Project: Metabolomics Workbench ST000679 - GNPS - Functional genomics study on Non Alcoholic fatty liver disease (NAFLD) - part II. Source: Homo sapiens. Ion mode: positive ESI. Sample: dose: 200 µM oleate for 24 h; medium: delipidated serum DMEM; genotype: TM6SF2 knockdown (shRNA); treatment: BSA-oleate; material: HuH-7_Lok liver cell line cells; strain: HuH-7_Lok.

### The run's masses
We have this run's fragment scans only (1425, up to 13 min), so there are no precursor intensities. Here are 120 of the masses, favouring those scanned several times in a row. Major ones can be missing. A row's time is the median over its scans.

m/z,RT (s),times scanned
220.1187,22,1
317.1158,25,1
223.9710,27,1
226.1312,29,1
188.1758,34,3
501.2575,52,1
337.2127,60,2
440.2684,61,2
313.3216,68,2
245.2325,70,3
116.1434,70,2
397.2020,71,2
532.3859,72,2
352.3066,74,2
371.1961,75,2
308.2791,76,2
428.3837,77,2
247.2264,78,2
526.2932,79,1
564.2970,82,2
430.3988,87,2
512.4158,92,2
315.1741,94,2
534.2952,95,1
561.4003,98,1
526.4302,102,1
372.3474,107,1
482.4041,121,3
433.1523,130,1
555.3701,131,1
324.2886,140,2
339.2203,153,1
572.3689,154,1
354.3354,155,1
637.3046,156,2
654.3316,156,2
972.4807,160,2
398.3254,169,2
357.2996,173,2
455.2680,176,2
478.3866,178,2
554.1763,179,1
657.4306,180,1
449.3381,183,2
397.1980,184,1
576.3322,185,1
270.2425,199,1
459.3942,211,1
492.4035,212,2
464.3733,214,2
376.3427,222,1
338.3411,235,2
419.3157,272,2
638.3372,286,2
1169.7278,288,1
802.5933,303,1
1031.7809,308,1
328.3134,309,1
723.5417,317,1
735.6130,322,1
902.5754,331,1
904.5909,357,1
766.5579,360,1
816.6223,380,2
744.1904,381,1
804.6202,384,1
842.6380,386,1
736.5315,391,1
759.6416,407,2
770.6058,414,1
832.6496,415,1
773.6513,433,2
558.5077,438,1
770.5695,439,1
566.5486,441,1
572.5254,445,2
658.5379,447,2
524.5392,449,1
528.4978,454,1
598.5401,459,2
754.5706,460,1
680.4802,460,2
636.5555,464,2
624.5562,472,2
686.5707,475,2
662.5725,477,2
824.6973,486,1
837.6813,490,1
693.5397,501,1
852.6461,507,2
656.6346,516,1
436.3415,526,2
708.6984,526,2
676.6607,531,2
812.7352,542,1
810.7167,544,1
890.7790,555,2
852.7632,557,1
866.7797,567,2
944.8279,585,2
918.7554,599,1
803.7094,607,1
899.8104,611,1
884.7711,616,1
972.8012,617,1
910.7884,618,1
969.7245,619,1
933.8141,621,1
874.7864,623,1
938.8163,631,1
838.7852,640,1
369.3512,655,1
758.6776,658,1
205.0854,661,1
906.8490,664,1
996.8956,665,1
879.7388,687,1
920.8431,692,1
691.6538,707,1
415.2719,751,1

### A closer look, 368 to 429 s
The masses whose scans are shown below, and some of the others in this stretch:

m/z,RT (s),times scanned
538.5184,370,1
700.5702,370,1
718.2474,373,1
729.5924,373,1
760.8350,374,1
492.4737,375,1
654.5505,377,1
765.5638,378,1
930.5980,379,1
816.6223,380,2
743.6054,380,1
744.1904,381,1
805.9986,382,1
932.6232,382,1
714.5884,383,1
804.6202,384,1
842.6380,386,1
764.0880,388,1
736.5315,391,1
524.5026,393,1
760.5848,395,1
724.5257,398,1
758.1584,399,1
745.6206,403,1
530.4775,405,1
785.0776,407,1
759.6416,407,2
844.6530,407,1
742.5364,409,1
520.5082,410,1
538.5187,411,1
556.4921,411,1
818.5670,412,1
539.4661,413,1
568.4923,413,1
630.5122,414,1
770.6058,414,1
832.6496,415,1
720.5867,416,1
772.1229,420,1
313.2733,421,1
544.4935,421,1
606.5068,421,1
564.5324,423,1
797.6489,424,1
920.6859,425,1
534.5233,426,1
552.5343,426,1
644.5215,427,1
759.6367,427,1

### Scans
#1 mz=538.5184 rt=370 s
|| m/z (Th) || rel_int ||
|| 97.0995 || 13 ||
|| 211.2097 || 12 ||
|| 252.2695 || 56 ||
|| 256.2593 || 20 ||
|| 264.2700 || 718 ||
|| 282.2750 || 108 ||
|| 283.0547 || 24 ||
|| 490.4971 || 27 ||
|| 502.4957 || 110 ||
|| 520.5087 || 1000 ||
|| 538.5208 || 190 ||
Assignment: Likely formula C34H67NO3 ([M+H]+, ion C34H68NO3+).
Assigned peaks: 252.2695 = C17H34N+ | 264.2700 = C18H34N+ | 502.4957 = C34H64NO+ loss of 2 H2O | 520.5087 = C34H66NO2+ loss of H2O | 538.5208 = C34H68NO3+ (precursor)

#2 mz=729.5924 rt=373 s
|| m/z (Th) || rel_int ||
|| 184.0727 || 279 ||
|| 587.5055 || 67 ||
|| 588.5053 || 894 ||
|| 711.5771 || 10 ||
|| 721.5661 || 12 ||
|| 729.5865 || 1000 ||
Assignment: Tentative composition C41H82N2O6P+.

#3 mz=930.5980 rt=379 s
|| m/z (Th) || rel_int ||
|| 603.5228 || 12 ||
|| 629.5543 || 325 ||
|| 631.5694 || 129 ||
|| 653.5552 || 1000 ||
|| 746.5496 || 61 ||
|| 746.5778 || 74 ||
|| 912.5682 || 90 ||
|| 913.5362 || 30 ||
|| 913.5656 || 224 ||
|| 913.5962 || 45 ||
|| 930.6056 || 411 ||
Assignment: Tentative composition C47H90NNaO13P+. This ion alone may not settle the call.
Assigned peaks: 629.5543 = C44H71NO+• | 930.6056 = C47H90NNaO13P+ (precursor)

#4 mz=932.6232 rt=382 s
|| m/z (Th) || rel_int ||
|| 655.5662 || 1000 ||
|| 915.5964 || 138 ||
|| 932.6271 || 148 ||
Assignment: Likely formula C49H87O13P ([M+NH4]+, ion C49H91NO13P+). Likely class: Glycerophospholipids.
Assigned peaks: 655.5662 = C43H75O4+ | 915.5964 = C49H88O13P+ loss of NH3 | 932.6271 = C49H91NO13P+ (precursor)

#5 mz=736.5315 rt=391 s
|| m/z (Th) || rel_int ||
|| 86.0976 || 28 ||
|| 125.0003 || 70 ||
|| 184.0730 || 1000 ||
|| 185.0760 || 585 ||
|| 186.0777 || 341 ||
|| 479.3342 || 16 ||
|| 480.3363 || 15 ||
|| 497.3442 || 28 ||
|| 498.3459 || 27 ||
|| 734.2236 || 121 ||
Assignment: [M+H]+ of PC O-34:6, C42H74NO7P (rule-based lipid annotation).
Assigned peaks: 125.0003 = C2H6O4P+ | 184.0730 = C5H15NO4P+

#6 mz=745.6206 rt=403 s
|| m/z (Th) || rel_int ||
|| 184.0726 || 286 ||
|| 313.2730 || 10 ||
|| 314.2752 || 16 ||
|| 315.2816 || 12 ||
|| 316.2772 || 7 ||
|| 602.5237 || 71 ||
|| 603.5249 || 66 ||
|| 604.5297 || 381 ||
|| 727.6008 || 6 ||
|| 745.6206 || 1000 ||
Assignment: Lipid: SM 37:1;O2 (C42H85N2O6P, [M+H]+).
Assigned peaks: 184.0726 = C5H15NO4P+ | 745.6206 = C42H86N2O6P+ (precursor)

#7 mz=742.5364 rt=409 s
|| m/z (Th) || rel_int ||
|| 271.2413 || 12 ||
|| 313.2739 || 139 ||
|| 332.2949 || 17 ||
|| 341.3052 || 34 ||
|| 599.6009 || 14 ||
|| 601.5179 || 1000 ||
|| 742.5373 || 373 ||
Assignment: [M+H]+ of PE 36:3, C41H76NO8P (rule-based lipid annotation).
Assigned peaks: 313.2739 = C19H37O3+ | 601.5179 = C39H69O4+ | 742.5373 = C41H77NO8P+ (precursor)

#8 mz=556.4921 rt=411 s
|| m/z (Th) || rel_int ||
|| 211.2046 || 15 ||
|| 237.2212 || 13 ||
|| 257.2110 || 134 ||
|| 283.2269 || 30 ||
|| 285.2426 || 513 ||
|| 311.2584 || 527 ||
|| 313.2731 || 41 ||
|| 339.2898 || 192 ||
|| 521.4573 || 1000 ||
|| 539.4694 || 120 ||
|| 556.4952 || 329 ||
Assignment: Level 3: DG 30:1 | C33H62O5 | [M+NH4]+.
Assigned peaks: 257.2110 = C15H29O3+ | 285.2426 = C17H33O3+ | 311.2584 = C19H35O3+ | 313.2731 = C19H37O3+ | 339.2898 = C21H39O3+ | 521.4573 = C33H61O4+ loss of H2O + NH3 | 539.4694 = C33H63O5+ loss of NH3 | 556.4952 = C33H66NO5+ (precursor)

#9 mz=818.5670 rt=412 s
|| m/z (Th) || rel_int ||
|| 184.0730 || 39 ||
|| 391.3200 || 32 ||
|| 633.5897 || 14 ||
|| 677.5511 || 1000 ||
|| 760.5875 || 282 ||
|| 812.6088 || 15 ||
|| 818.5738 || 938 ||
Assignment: phosphatidylethanolamine; PE 42:7; C47H80NO8P; [M+H]+.
Assigned peaks: 677.5511 = C45H73O4+ | 818.5738 = C47H81NO8P+ (precursor)

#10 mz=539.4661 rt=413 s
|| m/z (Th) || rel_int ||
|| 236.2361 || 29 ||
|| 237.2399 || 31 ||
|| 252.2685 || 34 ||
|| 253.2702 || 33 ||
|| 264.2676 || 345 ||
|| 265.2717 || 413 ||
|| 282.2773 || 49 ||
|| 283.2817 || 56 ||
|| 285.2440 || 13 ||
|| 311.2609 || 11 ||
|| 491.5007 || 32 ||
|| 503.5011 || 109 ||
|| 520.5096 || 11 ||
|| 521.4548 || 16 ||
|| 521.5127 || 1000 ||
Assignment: Elutes with scan 8, and the two masses fit one molecule, C33H62O5, as [M+NH4]+ there and [M+H]+ here. The ion is then C33H63O5+.

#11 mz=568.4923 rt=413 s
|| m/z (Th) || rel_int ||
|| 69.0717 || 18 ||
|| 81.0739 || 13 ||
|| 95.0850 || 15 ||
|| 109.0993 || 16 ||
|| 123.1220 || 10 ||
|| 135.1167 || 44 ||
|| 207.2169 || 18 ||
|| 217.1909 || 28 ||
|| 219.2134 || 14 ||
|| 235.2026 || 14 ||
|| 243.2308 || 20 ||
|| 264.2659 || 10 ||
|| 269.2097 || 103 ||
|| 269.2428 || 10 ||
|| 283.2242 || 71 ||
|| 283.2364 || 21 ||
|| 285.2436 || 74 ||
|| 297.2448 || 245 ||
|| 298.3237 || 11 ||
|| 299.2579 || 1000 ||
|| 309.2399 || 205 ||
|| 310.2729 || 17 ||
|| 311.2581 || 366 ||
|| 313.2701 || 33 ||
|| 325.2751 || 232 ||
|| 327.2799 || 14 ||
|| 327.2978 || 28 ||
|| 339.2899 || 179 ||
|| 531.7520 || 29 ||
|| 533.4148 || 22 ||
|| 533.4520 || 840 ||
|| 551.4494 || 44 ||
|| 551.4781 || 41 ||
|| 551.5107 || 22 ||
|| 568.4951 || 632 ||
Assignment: The ion is C34H66NO5+.
Assigned peaks: 135.1167 = C10H15+ | 269.2097 = C16H29O3+ | 285.2436 = C17H33O3+ | 297.2448 = C21H31N+• | 299.2579 = C18H35O3+ | 311.2581 = C19H35O3+ | 325.2751 = C20H37O3+ | 339.2899 = C21H39O3+ | 568.4951 = C34H66NO5+ (precursor)

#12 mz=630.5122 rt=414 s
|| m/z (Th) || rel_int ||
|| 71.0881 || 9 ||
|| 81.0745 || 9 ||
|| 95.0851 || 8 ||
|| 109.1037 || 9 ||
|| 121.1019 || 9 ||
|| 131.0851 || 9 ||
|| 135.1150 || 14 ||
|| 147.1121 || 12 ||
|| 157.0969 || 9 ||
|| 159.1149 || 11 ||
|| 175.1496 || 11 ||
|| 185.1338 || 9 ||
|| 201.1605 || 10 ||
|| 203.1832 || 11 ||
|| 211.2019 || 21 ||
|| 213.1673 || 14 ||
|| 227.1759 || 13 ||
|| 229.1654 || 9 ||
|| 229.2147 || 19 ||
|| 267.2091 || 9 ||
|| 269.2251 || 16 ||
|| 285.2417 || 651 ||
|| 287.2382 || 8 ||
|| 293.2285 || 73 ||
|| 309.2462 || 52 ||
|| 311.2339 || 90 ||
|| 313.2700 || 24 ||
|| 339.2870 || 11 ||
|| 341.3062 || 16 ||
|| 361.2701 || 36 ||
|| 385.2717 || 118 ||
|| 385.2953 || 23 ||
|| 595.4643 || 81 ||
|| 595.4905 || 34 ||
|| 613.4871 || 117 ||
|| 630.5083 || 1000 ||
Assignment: Likely formula C39H64O5 ([M+NH4]+, ion C39H68NO5+). A better scan would help confirm this.
Assigned peaks: 285.2417 = C17H33O3+ | 385.2717 = C25H37O3+ | 630.5083 = C39H68NO5+ (precursor)

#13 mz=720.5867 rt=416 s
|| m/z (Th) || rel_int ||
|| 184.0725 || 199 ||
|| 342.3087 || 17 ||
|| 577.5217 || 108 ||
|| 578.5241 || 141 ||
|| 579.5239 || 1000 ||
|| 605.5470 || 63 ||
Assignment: Tentative composition C40H83NO7P+. A better scan would help confirm this.
Assigned peaks: 184.0725 = C5H15NO4P+ | 577.5217 = C37H69O4+ | 578.5241 = C33H73NO4P+ | 605.5470 = C39H73O4+

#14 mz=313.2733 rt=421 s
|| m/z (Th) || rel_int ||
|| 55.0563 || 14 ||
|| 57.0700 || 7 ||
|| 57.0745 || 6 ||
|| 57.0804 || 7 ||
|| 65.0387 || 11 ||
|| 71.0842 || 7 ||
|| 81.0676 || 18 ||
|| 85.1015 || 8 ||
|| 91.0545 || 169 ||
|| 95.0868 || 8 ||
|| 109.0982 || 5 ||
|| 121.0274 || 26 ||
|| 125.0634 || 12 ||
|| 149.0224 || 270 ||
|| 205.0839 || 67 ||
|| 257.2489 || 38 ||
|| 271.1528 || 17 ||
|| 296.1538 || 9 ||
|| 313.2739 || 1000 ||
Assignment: The ion is C19H37O3+.

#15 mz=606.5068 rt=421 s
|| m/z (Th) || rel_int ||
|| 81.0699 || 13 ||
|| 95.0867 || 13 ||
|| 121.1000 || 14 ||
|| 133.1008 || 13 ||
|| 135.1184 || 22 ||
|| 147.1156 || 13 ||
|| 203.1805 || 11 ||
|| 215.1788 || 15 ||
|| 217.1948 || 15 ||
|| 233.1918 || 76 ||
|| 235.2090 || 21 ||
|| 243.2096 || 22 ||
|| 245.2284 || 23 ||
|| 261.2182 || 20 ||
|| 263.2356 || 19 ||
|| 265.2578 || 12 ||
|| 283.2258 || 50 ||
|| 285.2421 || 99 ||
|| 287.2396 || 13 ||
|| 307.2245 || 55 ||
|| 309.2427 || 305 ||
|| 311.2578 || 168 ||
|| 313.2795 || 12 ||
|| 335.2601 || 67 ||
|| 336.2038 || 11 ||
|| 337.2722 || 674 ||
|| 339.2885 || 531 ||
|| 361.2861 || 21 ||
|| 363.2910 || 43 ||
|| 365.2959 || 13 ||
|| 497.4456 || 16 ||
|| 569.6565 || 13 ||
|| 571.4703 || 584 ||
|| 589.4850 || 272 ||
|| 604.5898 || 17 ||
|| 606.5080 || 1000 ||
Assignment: Lipid: DG 34:4 (C37H64O5, [M+NH4]+).
Assigned peaks: 283.2258 = C17H31O3+ | 285.2421 = C17H33O3+ | 309.2427 = C19H33O3+ | 311.2578 = C19H35O3+ | 337.2722 = C21H37O3+ | 339.2885 = C21H39O3+ | 363.2910 = C23H39O3+ | 571.4703 = C37H63O4+ loss of H2O + NH3 | 589.4850 = C37H65O5+ loss of NH3 | 606.5080 = C37H68NO5+ (precursor)

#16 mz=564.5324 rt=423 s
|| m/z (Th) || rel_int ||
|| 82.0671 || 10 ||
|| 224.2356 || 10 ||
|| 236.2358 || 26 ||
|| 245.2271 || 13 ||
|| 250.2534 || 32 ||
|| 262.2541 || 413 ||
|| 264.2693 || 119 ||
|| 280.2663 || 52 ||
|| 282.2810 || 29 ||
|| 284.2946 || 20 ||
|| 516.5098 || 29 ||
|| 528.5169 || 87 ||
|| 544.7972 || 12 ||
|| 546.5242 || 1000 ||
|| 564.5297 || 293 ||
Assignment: Tentatively the lipid Cer 36:2;O2 (C36H69NO3, [M+H]+).
Assigned peaks: 262.2541 = C18H32N+ | 264.2693 = C18H34N+ | 546.5242 = C36H68NO2+ loss of H2O | 564.5297 = C36H70NO3+ (precursor)

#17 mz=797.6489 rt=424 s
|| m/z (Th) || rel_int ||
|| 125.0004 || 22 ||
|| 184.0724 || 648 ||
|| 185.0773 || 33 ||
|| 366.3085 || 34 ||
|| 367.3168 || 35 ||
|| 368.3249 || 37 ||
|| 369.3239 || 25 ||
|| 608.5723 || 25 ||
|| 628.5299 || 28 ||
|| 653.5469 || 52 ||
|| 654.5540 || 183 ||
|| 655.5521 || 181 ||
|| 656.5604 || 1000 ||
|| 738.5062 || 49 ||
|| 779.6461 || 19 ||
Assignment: Tentative composition C46H90N2O6P+.
Assigned peaks: 184.0724 = C5H15NO4P+ | 655.5521 = C38H76N2O4P+

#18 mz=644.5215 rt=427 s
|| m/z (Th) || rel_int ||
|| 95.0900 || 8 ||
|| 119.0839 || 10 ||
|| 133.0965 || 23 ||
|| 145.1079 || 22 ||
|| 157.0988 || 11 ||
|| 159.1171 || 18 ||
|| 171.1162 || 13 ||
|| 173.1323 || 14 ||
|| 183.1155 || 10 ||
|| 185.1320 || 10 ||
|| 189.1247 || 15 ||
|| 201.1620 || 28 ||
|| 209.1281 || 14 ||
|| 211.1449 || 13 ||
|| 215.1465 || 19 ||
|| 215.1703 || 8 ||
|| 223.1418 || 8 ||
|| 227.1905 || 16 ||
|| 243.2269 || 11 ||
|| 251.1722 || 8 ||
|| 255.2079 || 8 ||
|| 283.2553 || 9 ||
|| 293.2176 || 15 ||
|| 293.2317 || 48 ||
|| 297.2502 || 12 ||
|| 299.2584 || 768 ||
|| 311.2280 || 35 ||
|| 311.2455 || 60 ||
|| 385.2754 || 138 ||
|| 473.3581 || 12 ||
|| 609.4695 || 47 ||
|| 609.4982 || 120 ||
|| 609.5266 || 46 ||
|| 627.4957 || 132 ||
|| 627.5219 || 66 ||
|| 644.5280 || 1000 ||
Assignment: Tentative composition C40H70NO5+.
Assigned peaks: 293.2317 = C15H33O5+ | 299.2584 = C18H35O3+ | 385.2754 = C25H37O3+ | 627.4957 = C40H67O5+ loss of NH3 | 644.5280 = C40H70NO5+ (precursor)

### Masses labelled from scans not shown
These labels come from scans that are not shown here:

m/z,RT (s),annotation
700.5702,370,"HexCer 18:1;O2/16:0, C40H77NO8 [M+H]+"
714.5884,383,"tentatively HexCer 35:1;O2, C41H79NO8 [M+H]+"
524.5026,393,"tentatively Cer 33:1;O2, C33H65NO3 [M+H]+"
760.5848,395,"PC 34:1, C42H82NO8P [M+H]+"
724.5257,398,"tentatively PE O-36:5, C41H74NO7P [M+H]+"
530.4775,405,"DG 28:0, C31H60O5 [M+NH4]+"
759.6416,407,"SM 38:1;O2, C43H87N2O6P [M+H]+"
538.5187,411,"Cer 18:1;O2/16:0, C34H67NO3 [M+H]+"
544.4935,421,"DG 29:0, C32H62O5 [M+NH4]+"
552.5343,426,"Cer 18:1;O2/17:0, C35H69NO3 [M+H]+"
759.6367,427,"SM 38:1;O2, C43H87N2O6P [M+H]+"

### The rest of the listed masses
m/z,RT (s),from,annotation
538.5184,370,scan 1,probably C34H67NO3 [M+H]+
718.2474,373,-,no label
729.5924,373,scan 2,tentatively C41H82N2O6P+
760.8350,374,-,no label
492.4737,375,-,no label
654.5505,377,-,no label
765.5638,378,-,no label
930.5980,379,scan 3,tentatively C47H90NNaO13P+
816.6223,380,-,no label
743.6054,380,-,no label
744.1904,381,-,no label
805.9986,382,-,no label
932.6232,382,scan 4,probably C49H87O13P [M+NH4]+
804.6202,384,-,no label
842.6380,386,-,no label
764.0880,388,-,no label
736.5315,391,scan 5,"PC O-34:6, C42H74NO7P [M+H]+"
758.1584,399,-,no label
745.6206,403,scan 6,"SM 37:1;O2, C42H85N2O6P [M+H]+"
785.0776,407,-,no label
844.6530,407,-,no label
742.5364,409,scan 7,"PE 36:3, C41H76NO8P [M+H]+"
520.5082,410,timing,probably [M+H-H2O]+ of the molecule that gives 538.5187 (Cer 18:1;O2/16:0)
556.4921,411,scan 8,"DG 30:1, C33H62O5 [M+NH4]+"
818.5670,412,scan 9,"PE 42:7, C47H80NO8P [M+H]+"
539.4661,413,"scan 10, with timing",probably [M+H]+ of the molecule that gives 556.4921 (DG 30:1)
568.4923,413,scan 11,C34H66NO5+
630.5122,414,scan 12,probably C39H64O5 [M+NH4]+
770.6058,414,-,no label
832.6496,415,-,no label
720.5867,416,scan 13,tentatively C40H83NO7P+
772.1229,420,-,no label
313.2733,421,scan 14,probably C19H37O3+
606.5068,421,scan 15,"DG 34:4, C37H64O5 [M+NH4]+"
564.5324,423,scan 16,"tentatively Cer 36:2;O2, C36H69NO3 [M+H]+"
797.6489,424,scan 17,tentatively C46H90N2O6P+
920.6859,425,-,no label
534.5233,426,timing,probably [M+H-H2O]+ of the molecule that gives 552.5343 (Cer 18:1;O2/17:0)
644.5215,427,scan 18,tentatively C40H70NO5+

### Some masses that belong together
- At 411 s, 2 masses probably come from one molecule, Cer 18:1;O2/16:0 (C34H67NO3): 538.5187 [M+H]+ and 520.5082 [M+H-H2O]+.
- At 411 s, 2 masses probably come from one molecule, DG 30:1 (C33H62O5): 556.4921 [M+NH4]+ and 539.4661 [M+H]+.
- At 426 s, 2 masses probably come from one molecule, Cer 18:1;O2/17:0 (C35H69NO3): 552.5343 [M+H]+ and 534.5233 [M+H-H2O]+.